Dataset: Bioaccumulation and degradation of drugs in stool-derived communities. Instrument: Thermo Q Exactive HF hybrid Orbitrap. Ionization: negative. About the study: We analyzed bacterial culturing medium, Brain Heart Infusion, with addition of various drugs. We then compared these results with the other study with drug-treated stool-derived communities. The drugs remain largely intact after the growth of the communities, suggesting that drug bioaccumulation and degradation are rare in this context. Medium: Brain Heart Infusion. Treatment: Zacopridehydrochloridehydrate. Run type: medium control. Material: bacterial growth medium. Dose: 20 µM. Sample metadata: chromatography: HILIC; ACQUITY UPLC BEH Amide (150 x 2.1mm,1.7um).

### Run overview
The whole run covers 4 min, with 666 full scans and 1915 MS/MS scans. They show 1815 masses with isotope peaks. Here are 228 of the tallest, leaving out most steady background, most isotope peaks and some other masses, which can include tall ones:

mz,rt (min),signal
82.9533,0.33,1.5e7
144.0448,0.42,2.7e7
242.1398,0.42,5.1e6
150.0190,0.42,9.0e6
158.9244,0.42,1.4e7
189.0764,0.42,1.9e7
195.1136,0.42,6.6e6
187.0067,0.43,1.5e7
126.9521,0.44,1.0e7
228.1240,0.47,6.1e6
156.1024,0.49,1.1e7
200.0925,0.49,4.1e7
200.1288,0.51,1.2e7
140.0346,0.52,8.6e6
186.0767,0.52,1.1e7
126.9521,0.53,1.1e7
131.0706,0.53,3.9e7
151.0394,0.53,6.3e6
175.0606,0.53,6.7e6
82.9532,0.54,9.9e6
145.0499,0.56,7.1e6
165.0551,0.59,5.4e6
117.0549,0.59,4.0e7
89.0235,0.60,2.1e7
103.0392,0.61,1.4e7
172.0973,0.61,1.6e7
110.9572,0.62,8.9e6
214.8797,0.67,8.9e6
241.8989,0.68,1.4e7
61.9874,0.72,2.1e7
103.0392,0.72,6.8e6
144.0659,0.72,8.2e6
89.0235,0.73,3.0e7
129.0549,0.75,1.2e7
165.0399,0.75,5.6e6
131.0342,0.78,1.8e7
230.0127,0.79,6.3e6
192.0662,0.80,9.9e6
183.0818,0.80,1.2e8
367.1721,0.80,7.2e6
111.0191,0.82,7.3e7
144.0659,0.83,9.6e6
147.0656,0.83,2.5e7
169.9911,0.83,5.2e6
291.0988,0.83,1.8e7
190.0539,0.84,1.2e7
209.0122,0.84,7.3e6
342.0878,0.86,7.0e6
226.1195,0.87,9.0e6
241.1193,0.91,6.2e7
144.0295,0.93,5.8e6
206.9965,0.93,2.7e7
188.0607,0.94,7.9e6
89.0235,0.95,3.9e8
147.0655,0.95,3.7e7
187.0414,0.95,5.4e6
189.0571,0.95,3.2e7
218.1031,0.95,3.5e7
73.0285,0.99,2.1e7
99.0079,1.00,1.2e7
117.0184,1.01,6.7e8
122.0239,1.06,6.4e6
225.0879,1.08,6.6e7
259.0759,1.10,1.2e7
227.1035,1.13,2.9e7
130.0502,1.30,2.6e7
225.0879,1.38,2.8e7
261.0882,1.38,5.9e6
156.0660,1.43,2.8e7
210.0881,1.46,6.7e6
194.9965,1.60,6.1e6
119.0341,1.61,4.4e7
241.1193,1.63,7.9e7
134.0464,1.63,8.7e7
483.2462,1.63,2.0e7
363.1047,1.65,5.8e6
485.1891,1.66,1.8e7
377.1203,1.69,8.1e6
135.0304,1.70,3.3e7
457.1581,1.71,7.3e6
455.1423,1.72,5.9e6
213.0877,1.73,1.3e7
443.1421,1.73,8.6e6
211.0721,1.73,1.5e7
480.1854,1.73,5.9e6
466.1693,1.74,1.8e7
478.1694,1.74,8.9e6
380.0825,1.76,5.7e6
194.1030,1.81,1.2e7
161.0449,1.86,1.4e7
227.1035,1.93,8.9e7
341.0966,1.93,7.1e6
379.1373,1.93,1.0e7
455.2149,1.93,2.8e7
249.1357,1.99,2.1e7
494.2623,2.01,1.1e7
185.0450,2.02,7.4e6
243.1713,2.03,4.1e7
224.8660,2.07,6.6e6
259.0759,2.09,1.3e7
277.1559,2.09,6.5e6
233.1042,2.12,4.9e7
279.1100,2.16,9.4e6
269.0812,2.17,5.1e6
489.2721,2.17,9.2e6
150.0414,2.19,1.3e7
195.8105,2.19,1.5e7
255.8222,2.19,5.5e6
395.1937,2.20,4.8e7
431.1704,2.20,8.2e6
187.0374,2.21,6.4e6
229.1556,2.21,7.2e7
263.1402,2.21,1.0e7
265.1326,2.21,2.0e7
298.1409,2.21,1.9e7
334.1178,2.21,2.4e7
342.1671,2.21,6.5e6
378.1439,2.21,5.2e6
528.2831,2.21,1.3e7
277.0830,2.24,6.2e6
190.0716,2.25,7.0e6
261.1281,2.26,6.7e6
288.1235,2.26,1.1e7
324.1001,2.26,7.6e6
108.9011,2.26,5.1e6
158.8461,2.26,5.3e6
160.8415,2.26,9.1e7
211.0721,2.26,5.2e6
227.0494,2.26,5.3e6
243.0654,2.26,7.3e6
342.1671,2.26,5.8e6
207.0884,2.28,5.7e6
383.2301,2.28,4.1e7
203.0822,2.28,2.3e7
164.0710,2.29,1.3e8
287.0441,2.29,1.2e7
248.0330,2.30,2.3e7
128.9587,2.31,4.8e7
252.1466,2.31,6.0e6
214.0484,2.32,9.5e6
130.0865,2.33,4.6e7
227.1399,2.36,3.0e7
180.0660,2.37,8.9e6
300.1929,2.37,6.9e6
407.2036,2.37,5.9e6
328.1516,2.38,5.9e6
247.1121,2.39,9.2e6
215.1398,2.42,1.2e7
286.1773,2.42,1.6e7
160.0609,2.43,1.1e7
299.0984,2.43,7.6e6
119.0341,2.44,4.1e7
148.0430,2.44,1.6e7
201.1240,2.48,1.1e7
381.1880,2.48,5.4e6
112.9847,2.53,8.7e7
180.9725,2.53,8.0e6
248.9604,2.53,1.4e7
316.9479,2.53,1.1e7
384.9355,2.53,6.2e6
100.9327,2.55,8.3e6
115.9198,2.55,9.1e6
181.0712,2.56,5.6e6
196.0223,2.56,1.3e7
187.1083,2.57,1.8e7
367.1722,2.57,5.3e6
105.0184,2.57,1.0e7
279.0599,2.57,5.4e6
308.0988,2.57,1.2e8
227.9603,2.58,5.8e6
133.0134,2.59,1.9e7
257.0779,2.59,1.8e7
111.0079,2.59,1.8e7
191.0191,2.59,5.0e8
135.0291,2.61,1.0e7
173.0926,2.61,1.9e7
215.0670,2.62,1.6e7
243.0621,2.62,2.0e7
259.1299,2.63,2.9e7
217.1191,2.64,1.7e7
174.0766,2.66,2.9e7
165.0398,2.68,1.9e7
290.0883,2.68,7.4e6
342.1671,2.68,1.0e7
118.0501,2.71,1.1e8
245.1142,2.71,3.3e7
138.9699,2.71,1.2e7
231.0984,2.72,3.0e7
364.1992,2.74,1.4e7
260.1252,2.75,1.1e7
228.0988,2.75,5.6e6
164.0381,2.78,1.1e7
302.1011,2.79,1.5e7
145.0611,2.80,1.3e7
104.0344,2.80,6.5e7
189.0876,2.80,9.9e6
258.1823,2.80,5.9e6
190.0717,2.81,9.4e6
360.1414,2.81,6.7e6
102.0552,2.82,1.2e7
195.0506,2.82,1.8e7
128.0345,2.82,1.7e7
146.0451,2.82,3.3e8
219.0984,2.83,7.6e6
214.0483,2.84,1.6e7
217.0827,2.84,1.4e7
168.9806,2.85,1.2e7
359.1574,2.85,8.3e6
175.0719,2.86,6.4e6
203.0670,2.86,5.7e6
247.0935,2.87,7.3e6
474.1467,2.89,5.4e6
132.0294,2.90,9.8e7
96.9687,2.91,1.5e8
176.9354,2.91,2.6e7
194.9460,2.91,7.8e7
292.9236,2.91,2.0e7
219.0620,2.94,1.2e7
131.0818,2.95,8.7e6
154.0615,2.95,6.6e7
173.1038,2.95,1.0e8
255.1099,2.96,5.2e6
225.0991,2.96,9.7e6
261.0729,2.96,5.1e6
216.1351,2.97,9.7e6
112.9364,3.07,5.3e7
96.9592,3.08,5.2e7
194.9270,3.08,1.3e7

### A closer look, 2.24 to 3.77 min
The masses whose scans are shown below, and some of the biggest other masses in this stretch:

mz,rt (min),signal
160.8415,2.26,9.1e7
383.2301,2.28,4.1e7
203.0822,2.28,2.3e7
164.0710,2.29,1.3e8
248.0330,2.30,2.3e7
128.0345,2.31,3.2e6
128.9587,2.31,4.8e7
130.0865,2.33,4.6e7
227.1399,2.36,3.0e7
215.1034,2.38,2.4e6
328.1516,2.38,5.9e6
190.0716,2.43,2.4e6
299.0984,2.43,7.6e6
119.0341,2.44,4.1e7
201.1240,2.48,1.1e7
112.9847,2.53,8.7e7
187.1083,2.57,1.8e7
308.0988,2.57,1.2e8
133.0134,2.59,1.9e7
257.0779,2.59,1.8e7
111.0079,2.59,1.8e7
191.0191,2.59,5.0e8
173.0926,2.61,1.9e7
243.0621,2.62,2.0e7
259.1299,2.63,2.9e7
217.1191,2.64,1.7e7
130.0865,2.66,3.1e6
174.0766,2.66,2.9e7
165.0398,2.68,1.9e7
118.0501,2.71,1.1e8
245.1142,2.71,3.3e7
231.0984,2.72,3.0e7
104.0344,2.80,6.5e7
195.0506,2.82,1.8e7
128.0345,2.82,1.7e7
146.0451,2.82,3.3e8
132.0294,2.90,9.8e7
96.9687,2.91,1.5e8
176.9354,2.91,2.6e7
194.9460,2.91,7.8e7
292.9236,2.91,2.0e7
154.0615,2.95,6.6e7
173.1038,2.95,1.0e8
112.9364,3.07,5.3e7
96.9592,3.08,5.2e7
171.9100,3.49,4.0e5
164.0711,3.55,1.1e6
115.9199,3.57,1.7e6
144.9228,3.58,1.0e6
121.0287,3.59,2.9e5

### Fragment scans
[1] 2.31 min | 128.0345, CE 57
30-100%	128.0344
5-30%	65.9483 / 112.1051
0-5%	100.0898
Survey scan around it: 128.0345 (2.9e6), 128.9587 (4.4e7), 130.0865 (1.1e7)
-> Best ion formula, uncertain: C5H6NO3-.

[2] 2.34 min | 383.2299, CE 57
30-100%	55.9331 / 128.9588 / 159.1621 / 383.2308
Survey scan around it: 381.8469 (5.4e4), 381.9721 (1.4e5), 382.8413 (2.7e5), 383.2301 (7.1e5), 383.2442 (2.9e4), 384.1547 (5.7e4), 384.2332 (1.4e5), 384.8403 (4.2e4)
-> Composition C18H31N4O5-; not identified further. A better scan would help confirm this.

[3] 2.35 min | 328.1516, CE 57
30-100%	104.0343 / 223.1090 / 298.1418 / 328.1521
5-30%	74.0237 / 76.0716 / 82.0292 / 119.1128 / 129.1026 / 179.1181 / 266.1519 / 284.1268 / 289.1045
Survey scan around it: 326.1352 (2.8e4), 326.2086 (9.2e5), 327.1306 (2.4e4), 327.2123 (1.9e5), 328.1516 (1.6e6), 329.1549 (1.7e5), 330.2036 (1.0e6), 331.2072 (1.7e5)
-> C14H22N3O6-; most likely C14H23N3O6 as [M-H]-. No structure assigned.
Annotated peaks: 74.0237: C2H4NO2-; 82.0292: C4H4NO-; 104.0343: C3H6NO3-; 129.1026: C6H13N2O-; 179.1181: C10H15N2O-; 223.1090: C11H15N2O3-; 328.1521: precursor

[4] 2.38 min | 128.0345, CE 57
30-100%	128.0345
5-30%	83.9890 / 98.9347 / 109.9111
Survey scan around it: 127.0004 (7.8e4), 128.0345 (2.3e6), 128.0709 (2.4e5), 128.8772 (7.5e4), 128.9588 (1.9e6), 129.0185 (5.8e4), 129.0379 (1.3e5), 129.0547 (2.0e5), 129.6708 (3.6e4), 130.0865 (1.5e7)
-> Best ion formula, uncertain: C5H6NO3-.

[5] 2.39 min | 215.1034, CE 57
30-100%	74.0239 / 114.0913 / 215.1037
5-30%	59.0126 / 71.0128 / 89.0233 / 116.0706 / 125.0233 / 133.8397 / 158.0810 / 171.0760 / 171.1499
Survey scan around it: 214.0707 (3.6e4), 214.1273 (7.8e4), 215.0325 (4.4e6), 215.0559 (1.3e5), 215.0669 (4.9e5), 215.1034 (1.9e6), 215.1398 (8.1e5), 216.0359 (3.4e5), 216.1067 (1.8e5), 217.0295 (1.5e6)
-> C9H15N2O4-; most likely C9H16N2O4 as [M-H]-. No structure assigned. The spectrum may be mixed.
Annotated peaks: 59.0126: C2H3O2-; 71.0128: C3H3O2-; 74.0239: C2H4NO2-; 89.0233: C3H5O3-; 114.0913: C6H12NO-; 116.0706: C5H10NO2-; 125.0233: C6H5O3-; 158.0810: C7H12NO3-; 171.0760: C7H11N2O3-; 215.1037: precursor

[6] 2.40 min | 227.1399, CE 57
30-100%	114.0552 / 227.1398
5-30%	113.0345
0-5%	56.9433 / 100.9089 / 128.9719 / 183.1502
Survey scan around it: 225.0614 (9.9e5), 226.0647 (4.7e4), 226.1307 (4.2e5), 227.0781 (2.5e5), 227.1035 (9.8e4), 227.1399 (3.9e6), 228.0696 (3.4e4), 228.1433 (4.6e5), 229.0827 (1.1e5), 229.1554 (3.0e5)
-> C11H19N2O3-; most likely C11H20N2O3 as [M-H]-. No structure assigned. Likely class: Carboxylic acids and derivatives.
Structure candidates for C11H20N2O3 [M-H]-, most likely first: H-Ile-Pro-OH, CCC(C)C(N)C(=O)N1CCCC1C(=O)O 0.12; Leucylproline, CC(C)CC(N)C(=O)N1CCCC1C(=O)O 0.12; not listed 0.76
Annotated peaks: 113.0345: C4H5N2O2-; 114.0552: C5H8NO2-; 183.1502: C10H19N2O-; 227.1398: precursor

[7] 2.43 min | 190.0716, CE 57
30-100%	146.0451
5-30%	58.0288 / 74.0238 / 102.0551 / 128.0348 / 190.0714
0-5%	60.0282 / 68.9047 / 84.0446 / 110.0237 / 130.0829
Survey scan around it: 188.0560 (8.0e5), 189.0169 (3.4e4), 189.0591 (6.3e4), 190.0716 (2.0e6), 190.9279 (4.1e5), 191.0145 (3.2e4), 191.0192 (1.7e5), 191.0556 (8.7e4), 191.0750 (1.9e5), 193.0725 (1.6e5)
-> [M-H]- of C7H13NO5; best candidate, uncertain: N-lactoylthreonine, CC(O)C(=O)NC(C(=O)O)C(C)O. Likely class: Carboxylic acids and derivatives.
Structure candidates for C7H13NO5 [M-H]-, most likely first: N-lactoylthreonine, CC(O)C(=O)NC(C(=O)O)C(C)O 0.67; not listed 0.33
Annotated peaks: 58.0288: C2H4NO-; 74.0238: C2H4NO2-; 84.0446: C4H6NO-; 102.0551: C4H8NO2-; 110.0237: C5H4NO2-; 128.0348: C5H6NO3-; 146.0451: C5H8NO4-; 190.0714: precursor

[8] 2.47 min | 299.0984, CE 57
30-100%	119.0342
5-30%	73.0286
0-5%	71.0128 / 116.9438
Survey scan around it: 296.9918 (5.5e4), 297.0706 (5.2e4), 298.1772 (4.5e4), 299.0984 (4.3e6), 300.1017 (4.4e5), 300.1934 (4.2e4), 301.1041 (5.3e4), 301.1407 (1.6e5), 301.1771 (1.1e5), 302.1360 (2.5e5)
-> Best ion formula, uncertain: C10H19O10-. Another ion of the same compound would help confirm this.
Annotated peaks: 71.0128: C3H3O2-; 73.0286: C3H5O2-; 119.0342: C4H7O4-

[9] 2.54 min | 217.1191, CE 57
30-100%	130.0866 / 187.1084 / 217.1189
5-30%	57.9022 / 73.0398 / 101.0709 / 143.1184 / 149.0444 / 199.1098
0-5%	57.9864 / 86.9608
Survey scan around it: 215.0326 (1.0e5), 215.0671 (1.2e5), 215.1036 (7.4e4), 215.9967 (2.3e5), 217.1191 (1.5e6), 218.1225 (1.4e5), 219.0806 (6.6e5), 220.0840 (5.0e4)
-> Likely Serylleucine, CC(C)CC(NC(=O)C(N)CO)C(=O)O or a close isomer (C9H18N2O4, [M-H]-). Likely class: Carboxylic acids and derivatives.
Structure candidates for C9H18N2O4 [M-H]-, most likely first: Serylleucine, CC(C)CC(NC(=O)C(N)CO)C(=O)O 0.39; Ser-Ile, CCC(C)C(NC(=O)C(N)CO)C(=O)O 0.12; not listed 0.49
Annotated peaks: 73.0398: C2H5N2O-; 101.0709: C4H9N2O-; 130.0866: C6H12NO2-; 143.1184: C7H15N2O-; 187.1084: C8H15N2O3-; 217.1189: precursor

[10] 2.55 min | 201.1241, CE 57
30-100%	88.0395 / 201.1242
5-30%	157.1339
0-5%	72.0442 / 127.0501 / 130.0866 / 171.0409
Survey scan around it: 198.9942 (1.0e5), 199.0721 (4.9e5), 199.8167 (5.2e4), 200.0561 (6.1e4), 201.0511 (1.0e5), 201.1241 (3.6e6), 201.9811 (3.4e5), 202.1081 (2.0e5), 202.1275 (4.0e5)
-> C9H17N2O3-; most likely C9H18N2O3 as [M-H]-. No structure assigned. Likely class: Carboxylic acids and derivatives.
Structure candidates for C9H18N2O3 [M-H]-, most likely first: Leu-ala, CC(C)CC(N)C(=O)NC(C)C(=O)O 0.11; not listed 0.89
Annotated peaks: 72.0442: C3H6NO-; 88.0395: C3H6NO2-; 127.0501: C5H7N2O2-; 130.0866: C6H12NO2-; 157.1339: C8H17N2O-; 201.1242: precursor

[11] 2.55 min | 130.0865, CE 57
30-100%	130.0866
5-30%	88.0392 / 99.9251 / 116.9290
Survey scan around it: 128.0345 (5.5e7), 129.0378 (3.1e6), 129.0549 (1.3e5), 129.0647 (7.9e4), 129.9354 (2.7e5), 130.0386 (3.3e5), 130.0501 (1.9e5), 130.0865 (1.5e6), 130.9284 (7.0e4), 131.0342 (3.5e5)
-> Best ion formula, uncertain: C6H12NO2-. A better scan would help confirm this.

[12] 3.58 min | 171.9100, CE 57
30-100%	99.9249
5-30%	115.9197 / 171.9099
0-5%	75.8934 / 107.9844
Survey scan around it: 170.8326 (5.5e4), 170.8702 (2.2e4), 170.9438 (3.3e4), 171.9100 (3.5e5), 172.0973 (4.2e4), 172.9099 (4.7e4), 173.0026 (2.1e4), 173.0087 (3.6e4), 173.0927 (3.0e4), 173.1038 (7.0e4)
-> Likely inorganic or metal-containing ion.

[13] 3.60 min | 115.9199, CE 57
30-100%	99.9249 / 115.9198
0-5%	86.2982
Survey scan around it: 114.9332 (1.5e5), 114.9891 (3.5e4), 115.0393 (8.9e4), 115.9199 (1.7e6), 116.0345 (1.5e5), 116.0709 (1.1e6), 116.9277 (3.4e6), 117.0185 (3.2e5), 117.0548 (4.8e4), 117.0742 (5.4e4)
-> Likely inorganic or metal-containing ion. A better scan would help confirm this.

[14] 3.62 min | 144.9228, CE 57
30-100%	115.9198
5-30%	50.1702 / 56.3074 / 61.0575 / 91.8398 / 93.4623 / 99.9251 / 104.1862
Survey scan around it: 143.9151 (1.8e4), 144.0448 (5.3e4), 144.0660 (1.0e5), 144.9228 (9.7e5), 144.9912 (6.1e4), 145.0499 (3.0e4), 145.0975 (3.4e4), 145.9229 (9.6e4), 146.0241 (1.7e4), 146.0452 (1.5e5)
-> Reads as iron adduct ion (FeC2HO4-). A better scan would help confirm this.

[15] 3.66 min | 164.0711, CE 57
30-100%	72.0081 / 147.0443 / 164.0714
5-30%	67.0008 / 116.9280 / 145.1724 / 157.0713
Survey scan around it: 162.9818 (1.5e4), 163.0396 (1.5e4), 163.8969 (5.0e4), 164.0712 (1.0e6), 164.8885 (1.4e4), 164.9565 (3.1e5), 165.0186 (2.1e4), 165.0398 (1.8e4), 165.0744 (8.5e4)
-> Likely Phenylalanine, NC(Cc1ccccc1)C(=O)O (C9H11NO2, [M-H]-). Likely class: Carboxylic acids and derivatives.
Structure candidates for C9H11NO2 [M-H]-, most likely first: Phenylalanine, NC(Cc1ccccc1)C(=O)O 0.75; not listed 0.25
Annotated peaks: 72.0081: C2H2NO2-; 147.0443: C9H7O2-; 164.0714: precursor

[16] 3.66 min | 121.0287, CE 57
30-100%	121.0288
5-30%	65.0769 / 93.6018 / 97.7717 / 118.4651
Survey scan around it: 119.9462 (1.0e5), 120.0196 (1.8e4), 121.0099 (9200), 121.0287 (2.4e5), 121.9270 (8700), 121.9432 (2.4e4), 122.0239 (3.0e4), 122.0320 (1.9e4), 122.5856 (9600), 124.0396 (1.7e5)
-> Best ion formula, uncertain: C7H5O2-. May be an in-source fragment.

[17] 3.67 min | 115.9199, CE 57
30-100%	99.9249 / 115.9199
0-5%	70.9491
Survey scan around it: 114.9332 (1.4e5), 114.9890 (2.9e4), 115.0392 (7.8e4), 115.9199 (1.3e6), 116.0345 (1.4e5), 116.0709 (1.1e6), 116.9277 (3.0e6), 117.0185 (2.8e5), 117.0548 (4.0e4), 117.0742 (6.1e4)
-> Likely inorganic or metal-containing ion. A better scan would help confirm this.

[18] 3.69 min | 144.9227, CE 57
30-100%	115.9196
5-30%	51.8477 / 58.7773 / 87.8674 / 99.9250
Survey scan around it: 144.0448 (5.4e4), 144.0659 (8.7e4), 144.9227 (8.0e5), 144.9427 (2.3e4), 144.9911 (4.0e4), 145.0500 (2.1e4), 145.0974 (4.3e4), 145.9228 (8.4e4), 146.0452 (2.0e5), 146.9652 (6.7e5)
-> Reads as iron adduct ion (FeC2HO4-). A better scan would help confirm this.

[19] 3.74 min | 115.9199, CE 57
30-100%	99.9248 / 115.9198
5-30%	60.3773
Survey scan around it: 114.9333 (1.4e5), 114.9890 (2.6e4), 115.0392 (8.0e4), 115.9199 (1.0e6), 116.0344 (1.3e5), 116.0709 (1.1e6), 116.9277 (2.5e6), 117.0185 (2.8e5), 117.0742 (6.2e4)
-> Likely inorganic or metal-containing ion. A better scan would help confirm this. The spectrum may be mixed.

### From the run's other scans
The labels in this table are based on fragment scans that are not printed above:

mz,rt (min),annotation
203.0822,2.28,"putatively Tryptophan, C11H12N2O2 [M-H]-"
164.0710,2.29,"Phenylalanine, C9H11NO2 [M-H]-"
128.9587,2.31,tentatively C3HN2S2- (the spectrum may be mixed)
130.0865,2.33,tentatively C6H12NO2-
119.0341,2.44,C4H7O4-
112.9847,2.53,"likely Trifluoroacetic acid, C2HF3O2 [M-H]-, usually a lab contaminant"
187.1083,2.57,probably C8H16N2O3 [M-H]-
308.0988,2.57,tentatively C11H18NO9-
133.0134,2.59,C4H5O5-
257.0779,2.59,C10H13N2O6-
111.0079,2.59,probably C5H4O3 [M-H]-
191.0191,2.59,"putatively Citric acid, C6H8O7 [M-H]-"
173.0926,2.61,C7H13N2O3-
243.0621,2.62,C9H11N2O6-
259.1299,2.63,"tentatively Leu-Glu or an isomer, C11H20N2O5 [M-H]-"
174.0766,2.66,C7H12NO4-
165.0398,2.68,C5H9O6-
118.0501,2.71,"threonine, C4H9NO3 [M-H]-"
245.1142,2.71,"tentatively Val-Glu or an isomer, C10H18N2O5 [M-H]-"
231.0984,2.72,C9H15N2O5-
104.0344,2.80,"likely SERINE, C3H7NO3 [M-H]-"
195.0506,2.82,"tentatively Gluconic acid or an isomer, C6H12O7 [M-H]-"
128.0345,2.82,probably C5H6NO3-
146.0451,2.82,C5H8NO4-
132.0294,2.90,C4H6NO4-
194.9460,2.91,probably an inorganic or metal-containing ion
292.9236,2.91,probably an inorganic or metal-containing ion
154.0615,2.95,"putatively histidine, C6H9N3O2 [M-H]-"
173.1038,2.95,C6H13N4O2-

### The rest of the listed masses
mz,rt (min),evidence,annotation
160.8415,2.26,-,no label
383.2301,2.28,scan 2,probably C18H31N4O5-
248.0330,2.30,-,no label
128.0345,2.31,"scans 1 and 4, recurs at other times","tentatively C5H6NO3- (perhaps background, or a peak's tail)"
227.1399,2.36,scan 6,probably C11H20N2O3 [M-H]-
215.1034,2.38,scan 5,probably C9H16N2O4 [M-H]- (the spectrum may be mixed)
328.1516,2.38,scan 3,probably C14H23N3O6 [M-H]-
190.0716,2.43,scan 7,"tentatively N-lactoylthreonine, C7H13NO5 [M-H]-"
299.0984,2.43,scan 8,tentatively C10H19O10-
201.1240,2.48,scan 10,probably C9H18N2O3 [M-H]-
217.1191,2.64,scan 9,"likely Serylleucine or an isomer, C9H18N2O4 [M-H]-"
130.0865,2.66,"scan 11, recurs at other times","tentatively C6H12NO2- (perhaps background, or a peak's tail)"
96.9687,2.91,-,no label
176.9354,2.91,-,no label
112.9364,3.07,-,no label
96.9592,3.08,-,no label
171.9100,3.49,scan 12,probably an inorganic or metal-containing ion
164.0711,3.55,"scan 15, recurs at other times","likely Phenylalanine, C9H11NO2 [M-H]- (perhaps background, or a peak's tail)"
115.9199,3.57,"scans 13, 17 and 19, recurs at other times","probably an inorganic or metal-containing ion (perhaps background, or a peak's tail)"
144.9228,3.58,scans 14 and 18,probably an iron adduct ion
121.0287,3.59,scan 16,tentatively C7H5O2-